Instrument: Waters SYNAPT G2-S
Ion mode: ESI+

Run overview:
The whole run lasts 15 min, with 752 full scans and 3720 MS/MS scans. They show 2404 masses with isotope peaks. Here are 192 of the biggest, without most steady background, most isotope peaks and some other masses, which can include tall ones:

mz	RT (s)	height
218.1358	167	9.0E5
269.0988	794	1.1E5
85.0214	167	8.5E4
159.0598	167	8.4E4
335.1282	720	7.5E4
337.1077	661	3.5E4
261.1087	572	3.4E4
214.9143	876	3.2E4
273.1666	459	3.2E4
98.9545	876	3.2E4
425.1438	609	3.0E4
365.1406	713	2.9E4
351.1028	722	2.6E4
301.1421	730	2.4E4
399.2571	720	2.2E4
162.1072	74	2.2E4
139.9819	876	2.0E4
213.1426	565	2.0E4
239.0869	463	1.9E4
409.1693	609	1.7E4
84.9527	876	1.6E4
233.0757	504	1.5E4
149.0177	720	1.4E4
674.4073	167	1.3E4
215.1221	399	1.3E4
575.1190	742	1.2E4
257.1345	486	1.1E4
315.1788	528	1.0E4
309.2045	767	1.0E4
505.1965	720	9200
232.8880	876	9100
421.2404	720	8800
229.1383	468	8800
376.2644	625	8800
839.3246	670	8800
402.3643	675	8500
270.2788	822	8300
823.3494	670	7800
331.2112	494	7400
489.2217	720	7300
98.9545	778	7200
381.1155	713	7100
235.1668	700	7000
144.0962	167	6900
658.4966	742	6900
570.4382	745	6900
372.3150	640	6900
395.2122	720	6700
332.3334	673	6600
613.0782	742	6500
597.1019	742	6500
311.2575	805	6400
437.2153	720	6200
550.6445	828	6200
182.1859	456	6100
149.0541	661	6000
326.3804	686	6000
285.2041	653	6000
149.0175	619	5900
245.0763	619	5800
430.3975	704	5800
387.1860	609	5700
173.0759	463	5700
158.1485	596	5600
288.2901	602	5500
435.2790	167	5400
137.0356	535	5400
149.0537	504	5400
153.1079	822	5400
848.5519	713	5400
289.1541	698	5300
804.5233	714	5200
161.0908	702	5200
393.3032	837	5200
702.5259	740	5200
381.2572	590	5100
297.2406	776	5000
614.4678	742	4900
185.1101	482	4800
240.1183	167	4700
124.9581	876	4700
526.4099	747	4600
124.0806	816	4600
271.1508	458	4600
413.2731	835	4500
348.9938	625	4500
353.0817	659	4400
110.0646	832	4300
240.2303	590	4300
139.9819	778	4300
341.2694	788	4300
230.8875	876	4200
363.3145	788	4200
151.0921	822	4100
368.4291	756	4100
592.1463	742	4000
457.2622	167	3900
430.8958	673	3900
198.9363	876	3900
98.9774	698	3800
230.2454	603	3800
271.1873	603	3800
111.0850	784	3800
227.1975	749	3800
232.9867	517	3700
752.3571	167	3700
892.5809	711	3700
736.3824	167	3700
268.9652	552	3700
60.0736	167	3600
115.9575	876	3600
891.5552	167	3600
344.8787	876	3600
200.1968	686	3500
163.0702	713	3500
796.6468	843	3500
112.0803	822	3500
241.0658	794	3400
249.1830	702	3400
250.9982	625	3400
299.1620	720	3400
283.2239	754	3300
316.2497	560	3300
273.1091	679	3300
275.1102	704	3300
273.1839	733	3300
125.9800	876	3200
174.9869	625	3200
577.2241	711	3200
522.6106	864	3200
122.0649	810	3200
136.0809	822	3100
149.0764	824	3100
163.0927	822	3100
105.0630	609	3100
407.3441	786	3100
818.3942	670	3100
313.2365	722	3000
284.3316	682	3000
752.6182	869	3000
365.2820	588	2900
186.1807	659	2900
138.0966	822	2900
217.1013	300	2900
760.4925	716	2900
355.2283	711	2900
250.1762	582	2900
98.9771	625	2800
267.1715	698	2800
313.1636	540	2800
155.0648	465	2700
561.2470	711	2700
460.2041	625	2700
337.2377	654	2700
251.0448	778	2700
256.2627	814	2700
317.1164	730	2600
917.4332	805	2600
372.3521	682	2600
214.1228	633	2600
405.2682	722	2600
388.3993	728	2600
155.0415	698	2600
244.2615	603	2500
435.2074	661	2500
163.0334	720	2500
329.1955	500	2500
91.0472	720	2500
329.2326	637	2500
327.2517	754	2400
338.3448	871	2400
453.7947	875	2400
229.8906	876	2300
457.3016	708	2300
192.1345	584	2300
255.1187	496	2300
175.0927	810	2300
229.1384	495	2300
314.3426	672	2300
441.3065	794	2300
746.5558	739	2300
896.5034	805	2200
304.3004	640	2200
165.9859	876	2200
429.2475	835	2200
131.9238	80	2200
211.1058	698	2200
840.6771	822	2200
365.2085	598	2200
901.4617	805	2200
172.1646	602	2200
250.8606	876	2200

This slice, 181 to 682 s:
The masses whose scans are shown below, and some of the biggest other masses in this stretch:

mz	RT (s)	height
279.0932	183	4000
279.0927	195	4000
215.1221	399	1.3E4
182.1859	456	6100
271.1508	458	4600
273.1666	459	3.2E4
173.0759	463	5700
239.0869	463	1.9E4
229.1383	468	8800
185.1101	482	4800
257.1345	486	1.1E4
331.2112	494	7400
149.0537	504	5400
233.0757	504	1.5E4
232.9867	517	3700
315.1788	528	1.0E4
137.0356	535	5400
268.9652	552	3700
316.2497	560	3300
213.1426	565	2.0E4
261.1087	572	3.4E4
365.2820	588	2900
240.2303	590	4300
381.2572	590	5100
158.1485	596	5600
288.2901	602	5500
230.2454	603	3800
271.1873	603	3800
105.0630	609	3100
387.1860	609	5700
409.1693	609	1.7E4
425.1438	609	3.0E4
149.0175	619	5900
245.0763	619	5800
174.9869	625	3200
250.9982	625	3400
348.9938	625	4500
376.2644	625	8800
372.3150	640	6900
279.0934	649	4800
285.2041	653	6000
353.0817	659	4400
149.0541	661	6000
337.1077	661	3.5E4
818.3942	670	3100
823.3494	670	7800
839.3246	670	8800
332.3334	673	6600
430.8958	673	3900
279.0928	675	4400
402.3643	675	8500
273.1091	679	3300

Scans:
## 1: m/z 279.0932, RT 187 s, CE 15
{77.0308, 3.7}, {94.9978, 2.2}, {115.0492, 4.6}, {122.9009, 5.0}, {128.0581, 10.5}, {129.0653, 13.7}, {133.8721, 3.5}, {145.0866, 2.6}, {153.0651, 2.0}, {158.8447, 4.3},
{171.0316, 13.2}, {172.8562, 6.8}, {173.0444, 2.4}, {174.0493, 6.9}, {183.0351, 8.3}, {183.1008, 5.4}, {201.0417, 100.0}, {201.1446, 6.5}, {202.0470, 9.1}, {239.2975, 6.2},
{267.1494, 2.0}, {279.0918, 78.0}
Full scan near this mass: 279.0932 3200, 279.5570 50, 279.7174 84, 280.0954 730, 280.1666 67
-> Likely Triphenylphosphine oxide, O=P(c1ccccc1)(c1ccccc1)c1ccccc1 (C18H15OP, [M+H]+). Some main peaks are unassigned, so the spectrum may be mixed.

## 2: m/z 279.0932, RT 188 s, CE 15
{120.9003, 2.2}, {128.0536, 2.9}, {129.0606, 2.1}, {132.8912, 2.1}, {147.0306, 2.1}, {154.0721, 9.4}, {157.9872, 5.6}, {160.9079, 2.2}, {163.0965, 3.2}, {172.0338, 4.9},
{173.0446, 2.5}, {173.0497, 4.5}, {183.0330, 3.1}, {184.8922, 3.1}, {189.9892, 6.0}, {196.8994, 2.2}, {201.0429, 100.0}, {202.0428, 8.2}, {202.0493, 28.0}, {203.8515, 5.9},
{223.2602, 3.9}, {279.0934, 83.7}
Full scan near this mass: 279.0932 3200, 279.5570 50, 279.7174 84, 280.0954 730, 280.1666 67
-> Ion C18H16OP+, likely [M+H]+ of C18H15OP; structure open. Some main peaks are unassigned, so the spectrum may be mixed.

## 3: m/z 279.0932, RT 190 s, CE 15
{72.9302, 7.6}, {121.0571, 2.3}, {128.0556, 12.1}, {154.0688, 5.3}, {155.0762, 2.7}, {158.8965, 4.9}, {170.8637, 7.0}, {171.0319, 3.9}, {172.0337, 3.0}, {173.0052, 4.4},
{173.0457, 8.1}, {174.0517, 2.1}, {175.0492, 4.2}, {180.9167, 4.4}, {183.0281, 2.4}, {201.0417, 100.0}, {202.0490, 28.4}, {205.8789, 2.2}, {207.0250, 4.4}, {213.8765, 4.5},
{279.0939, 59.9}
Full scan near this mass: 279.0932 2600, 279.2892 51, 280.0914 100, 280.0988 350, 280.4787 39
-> Likely Triphenylphosphine oxide, O=P(c1ccccc1)(c1ccccc1)c1ccccc1 (C18H15OP, [M+H]+). Some main peaks are unassigned, so the spectrum may be mixed.

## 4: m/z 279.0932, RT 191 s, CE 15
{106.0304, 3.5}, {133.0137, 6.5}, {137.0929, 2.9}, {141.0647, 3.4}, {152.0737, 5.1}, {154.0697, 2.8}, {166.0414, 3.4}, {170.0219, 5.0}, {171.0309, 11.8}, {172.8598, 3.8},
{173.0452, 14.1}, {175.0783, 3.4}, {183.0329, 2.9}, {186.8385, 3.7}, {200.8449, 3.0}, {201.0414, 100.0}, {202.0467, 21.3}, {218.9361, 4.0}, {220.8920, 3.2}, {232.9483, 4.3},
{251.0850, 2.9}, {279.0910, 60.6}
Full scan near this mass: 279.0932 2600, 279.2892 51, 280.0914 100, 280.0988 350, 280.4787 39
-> Likely Triphenylphosphine oxide, O=P(c1ccccc1)(c1ccccc1)c1ccccc1 (C18H15OP, [M+H]+). Some main peaks are unassigned, so the spectrum may be mixed.

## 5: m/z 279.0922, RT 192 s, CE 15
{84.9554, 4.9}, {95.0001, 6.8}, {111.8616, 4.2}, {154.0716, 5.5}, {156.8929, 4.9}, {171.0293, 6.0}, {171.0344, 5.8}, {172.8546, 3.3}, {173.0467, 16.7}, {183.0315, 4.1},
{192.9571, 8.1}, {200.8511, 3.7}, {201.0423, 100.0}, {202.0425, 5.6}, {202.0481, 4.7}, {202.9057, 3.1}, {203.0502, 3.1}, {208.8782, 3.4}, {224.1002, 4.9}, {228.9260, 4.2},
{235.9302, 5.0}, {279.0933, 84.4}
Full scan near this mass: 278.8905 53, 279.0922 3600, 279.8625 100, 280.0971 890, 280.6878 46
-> Likely Triphenylphosphine oxide, O=P(c1ccccc1)(c1ccccc1)c1ccccc1 (C18H15OP, [M+H]+). Some main peaks are unassigned, so the spectrum may be mixed.

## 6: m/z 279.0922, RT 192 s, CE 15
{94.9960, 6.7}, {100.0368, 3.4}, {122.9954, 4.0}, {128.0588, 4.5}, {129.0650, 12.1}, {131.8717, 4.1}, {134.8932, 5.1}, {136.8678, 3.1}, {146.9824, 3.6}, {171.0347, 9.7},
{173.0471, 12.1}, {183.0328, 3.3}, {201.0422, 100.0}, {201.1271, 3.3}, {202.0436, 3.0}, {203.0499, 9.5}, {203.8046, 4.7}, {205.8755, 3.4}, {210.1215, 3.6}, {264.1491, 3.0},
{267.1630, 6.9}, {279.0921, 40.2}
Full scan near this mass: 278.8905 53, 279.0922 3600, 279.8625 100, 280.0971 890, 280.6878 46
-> The ion is C18H16OP+. This scan alone may not settle the call. Some main peaks are unassigned, so the spectrum may be mixed.

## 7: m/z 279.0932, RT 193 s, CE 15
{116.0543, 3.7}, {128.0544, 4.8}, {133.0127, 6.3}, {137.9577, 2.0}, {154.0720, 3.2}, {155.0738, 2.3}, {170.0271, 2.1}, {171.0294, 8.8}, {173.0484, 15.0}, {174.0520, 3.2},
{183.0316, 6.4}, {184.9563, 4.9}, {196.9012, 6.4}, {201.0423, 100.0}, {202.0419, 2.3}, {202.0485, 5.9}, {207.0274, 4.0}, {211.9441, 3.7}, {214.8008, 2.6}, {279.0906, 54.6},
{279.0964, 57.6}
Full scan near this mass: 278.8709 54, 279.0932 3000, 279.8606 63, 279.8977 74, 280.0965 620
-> The ion is C18H16OP+. This scan alone may not settle the call. Some main peaks are unassigned, so the spectrum may be mixed.

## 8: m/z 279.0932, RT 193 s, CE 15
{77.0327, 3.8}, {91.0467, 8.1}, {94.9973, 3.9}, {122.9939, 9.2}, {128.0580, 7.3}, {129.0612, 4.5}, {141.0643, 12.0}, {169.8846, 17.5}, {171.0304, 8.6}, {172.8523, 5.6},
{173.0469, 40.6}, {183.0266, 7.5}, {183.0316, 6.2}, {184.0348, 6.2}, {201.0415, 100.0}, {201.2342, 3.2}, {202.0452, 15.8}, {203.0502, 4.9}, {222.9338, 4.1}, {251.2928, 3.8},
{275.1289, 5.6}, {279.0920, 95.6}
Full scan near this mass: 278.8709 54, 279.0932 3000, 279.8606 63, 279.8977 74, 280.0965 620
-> Likely Triphenylphosphine oxide, O=P(c1ccccc1)(c1ccccc1)c1ccccc1 (C18H15OP, [M+H]+). Some main peaks are unassigned, so the spectrum may be mixed.

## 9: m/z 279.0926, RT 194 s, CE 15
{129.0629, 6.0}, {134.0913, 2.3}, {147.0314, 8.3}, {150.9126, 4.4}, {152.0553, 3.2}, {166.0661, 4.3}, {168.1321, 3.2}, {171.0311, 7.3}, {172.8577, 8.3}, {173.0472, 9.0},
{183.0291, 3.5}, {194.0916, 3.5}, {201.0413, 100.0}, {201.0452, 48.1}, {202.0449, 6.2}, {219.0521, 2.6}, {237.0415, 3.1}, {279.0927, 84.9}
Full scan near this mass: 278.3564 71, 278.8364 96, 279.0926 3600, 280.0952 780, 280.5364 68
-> Likely Triphenylphosphine oxide, O=P(c1ccccc1)(c1ccccc1)c1ccccc1 (C18H15OP, [M+H]+).

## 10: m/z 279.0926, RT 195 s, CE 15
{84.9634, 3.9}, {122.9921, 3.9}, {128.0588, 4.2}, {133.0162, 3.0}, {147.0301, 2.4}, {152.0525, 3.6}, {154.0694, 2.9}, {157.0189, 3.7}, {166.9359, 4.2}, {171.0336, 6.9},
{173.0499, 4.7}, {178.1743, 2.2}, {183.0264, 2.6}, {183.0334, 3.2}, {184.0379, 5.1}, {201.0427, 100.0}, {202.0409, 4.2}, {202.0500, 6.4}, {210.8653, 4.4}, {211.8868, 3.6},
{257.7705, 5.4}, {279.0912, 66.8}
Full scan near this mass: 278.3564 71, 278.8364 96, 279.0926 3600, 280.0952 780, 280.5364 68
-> The ion is C18H16OP+. This scan alone may not settle the call. Some main peaks are unassigned, so the spectrum may be mixed.

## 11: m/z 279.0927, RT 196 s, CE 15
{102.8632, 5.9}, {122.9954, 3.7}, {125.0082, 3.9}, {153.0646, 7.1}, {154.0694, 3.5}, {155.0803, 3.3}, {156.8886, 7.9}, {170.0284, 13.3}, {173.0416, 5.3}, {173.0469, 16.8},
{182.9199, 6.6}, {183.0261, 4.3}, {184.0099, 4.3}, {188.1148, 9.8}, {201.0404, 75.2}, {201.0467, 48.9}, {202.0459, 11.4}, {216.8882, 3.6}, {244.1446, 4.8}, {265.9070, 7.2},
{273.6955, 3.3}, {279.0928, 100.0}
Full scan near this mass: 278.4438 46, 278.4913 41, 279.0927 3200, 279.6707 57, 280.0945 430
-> The ion is C18H16OP+.

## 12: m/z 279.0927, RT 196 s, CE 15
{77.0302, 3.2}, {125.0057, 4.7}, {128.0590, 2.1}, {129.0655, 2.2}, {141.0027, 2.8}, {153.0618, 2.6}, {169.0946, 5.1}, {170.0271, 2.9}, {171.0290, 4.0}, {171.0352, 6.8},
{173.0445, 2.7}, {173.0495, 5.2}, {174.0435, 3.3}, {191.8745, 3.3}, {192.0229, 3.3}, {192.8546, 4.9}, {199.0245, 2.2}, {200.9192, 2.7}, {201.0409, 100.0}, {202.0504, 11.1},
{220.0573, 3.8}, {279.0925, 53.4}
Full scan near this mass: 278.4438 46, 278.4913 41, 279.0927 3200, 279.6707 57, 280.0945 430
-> Likely Triphenylphosphine oxide, O=P(c1ccccc1)(c1ccccc1)c1ccccc1 (C18H15OP, [M+H]+). Some main peaks are unassigned, so the spectrum may be mixed.

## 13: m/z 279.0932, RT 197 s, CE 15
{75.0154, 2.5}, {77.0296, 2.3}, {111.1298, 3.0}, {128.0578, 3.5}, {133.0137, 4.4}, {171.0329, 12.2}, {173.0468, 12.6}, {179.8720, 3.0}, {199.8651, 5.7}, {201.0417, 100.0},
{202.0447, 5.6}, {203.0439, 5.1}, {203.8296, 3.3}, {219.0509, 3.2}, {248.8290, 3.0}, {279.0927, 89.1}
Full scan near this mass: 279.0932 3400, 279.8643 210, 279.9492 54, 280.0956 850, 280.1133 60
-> Likely Triphenylphosphine oxide, O=P(c1ccccc1)(c1ccccc1)c1ccccc1 (C18H15OP, [M+H]+). Some main peaks are unassigned, so the spectrum may be mixed.

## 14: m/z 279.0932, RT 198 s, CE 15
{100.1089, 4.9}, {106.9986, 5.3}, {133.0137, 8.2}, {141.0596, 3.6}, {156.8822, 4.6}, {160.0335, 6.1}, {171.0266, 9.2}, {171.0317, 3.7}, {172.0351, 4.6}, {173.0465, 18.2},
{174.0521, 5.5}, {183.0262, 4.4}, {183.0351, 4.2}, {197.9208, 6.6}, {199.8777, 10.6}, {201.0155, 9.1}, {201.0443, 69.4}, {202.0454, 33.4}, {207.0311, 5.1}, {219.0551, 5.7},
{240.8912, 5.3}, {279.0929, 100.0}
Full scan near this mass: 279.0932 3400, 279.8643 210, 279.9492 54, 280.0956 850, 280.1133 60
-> Triphenylphosphine oxide, O=P(c1ccccc1)(c1ccccc1)c1ccccc1; C18H15OP, [M+H]+. No standard was run.

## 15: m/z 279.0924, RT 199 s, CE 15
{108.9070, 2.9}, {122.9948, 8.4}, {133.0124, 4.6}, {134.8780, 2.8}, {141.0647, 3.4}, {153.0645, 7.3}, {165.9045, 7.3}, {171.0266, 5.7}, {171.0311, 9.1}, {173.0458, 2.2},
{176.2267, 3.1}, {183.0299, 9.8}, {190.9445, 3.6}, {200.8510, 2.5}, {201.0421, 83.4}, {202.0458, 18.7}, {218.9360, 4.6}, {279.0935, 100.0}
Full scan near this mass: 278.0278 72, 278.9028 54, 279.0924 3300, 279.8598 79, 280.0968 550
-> The ion is C18H16OP+. This scan alone may not settle the call. Some main peaks are unassigned, so the spectrum may be mixed.

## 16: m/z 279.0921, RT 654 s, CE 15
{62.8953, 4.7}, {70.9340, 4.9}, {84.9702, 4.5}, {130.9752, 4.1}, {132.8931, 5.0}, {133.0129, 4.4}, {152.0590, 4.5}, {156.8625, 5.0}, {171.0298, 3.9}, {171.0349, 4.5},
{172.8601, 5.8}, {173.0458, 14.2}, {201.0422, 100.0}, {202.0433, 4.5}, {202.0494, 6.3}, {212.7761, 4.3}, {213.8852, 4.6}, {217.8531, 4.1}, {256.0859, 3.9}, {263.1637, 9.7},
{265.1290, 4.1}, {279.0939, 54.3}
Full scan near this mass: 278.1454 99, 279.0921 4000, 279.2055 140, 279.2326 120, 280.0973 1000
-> The ion is C18H16OP+. Some main peaks are unassigned, so the spectrum may be mixed.

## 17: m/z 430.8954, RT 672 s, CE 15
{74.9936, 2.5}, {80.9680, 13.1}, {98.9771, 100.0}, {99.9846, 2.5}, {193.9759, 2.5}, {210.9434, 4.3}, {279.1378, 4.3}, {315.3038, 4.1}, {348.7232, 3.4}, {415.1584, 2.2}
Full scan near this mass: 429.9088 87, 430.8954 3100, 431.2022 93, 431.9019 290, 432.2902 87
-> Likely inorganic or metal-containing ion.

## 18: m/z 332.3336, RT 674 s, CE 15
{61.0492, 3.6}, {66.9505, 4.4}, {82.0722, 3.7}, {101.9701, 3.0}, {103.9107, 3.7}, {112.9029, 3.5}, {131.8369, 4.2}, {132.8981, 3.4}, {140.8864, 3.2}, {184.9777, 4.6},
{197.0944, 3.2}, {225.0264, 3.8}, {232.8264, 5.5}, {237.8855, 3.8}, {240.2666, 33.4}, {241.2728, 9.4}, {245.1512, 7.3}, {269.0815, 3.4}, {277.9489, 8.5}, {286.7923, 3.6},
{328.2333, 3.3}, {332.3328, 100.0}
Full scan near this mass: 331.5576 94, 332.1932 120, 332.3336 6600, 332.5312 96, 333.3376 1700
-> The ion is C23H42N+. This scan alone may not settle the call.

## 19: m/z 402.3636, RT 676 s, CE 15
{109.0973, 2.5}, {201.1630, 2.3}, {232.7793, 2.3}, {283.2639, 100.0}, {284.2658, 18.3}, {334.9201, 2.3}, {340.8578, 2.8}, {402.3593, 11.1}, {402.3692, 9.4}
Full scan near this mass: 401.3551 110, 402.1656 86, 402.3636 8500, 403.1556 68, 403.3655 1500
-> Candidate ion formulas, none certain: C22H48N3O3+ 0.11. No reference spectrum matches.

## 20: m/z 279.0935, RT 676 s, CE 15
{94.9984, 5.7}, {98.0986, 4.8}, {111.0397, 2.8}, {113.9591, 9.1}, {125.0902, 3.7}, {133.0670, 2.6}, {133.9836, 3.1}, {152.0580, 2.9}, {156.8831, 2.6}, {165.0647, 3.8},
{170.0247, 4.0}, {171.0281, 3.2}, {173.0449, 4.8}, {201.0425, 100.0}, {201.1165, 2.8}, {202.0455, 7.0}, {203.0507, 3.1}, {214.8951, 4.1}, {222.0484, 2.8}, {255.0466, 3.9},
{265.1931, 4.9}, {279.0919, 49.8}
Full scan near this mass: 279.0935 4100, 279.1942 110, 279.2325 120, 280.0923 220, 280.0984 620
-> Tentatively Triphenylphosphine oxide, O=P(c1ccccc1)(c1ccccc1)c1ccccc1 (C18H15OP, [M+H]+). Some main peaks are unassigned, so the spectrum may be mixed.

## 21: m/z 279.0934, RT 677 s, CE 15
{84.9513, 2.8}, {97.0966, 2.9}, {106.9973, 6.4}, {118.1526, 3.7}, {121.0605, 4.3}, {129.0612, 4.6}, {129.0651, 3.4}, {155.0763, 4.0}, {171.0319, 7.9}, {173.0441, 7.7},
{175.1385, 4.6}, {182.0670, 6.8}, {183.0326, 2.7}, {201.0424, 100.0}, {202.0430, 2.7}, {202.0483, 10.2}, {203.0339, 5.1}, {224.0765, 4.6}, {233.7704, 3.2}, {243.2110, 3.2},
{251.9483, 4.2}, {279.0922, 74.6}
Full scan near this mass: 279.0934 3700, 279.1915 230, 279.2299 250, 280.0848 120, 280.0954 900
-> The ion is C18H16OP+. Some main peaks are unassigned, so the spectrum may be mixed.

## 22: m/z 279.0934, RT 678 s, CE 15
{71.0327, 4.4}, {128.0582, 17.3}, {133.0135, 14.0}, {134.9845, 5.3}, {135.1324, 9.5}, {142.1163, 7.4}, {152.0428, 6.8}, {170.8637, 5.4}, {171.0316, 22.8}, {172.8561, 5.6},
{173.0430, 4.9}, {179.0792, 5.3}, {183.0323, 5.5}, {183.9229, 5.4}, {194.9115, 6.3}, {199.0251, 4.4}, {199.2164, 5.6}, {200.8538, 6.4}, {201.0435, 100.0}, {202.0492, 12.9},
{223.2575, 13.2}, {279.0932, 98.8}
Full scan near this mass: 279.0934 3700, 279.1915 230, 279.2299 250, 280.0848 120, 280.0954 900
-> Tentatively Triphenylphosphine oxide, O=P(c1ccccc1)(c1ccccc1)c1ccccc1 (C18H15OP, [M+H]+).
Fragment ions:
201.0435: C12H10OP+ loss of C6H6
279.0932: C18H16OP+ (precursor)
Structure candidates for C18H15OP [M+H]+, most likely first:
0.62 Triphenylphosphine oxide, O=P(c1ccccc1)(c1ccccc1)c1ccccc1
0.38 not listed

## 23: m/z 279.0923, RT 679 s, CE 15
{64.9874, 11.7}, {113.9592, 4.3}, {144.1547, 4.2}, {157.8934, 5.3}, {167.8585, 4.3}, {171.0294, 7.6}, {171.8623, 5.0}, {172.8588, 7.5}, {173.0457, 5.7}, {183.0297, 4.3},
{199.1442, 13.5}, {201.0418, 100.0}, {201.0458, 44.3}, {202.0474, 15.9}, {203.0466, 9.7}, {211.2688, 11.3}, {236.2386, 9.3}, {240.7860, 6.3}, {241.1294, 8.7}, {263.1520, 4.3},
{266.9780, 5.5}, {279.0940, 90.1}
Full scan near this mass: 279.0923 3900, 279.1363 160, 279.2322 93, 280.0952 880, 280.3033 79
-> The ion is C18H16OP+. Some main peaks are unassigned, so the spectrum may be mixed.

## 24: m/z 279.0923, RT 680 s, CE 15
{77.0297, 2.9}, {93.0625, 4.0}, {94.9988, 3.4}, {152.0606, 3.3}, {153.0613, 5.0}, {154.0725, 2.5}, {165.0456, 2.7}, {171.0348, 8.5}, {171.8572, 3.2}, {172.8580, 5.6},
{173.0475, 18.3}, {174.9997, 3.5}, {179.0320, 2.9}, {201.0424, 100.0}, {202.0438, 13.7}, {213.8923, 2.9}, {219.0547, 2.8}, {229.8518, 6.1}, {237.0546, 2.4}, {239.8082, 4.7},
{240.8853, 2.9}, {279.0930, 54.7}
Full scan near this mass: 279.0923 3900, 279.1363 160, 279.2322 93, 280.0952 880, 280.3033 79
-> The ion is C18H16OP+. This scan alone may not settle the call. Some main peaks are unassigned, so the spectrum may be mixed.

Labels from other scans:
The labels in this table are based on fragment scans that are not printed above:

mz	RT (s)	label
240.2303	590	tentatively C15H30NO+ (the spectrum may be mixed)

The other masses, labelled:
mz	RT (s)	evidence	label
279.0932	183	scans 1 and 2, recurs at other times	likely Triphenylphosphine oxide, C18H15OP [M+H]+ (the spectrum may be mixed), usually a lab contaminant (perhaps background, or a peak's tail)
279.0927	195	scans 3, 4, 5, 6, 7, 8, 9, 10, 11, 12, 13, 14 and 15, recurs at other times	likely Triphenylphosphine oxide, C18H15OP [M+H]+ (the spectrum may be mixed), usually a lab contaminant (perhaps background, or a peak's tail)
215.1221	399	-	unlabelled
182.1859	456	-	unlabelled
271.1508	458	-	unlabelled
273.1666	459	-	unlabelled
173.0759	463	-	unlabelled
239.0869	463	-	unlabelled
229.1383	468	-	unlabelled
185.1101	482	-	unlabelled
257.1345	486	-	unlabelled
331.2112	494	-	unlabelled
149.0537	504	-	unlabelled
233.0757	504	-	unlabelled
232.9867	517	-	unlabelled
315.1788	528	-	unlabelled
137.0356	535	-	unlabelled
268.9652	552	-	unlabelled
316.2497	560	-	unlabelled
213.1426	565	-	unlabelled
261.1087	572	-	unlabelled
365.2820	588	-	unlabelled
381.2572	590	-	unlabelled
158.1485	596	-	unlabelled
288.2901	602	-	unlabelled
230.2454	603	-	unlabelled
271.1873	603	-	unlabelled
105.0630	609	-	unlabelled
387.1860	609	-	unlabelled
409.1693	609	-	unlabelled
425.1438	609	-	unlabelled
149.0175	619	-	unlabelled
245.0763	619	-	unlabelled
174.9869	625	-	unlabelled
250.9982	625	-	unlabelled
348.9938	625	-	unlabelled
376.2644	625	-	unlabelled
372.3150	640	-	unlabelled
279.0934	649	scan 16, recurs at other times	probably C18H16OP+ (the spectrum may be mixed) (perhaps background, or a peak's tail)
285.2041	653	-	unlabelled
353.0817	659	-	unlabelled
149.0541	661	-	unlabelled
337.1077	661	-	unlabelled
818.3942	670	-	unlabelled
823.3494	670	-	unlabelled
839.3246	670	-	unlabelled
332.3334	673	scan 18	probably C23H42N+
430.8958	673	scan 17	probably an inorganic or metal-containing ion
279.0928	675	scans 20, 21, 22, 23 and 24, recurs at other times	tentatively Triphenylphosphine oxide, C18H15OP [M+H]+ (the spectrum may be mixed), usually a lab contaminant (perhaps background, or a peak's tail)
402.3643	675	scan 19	unlabelled
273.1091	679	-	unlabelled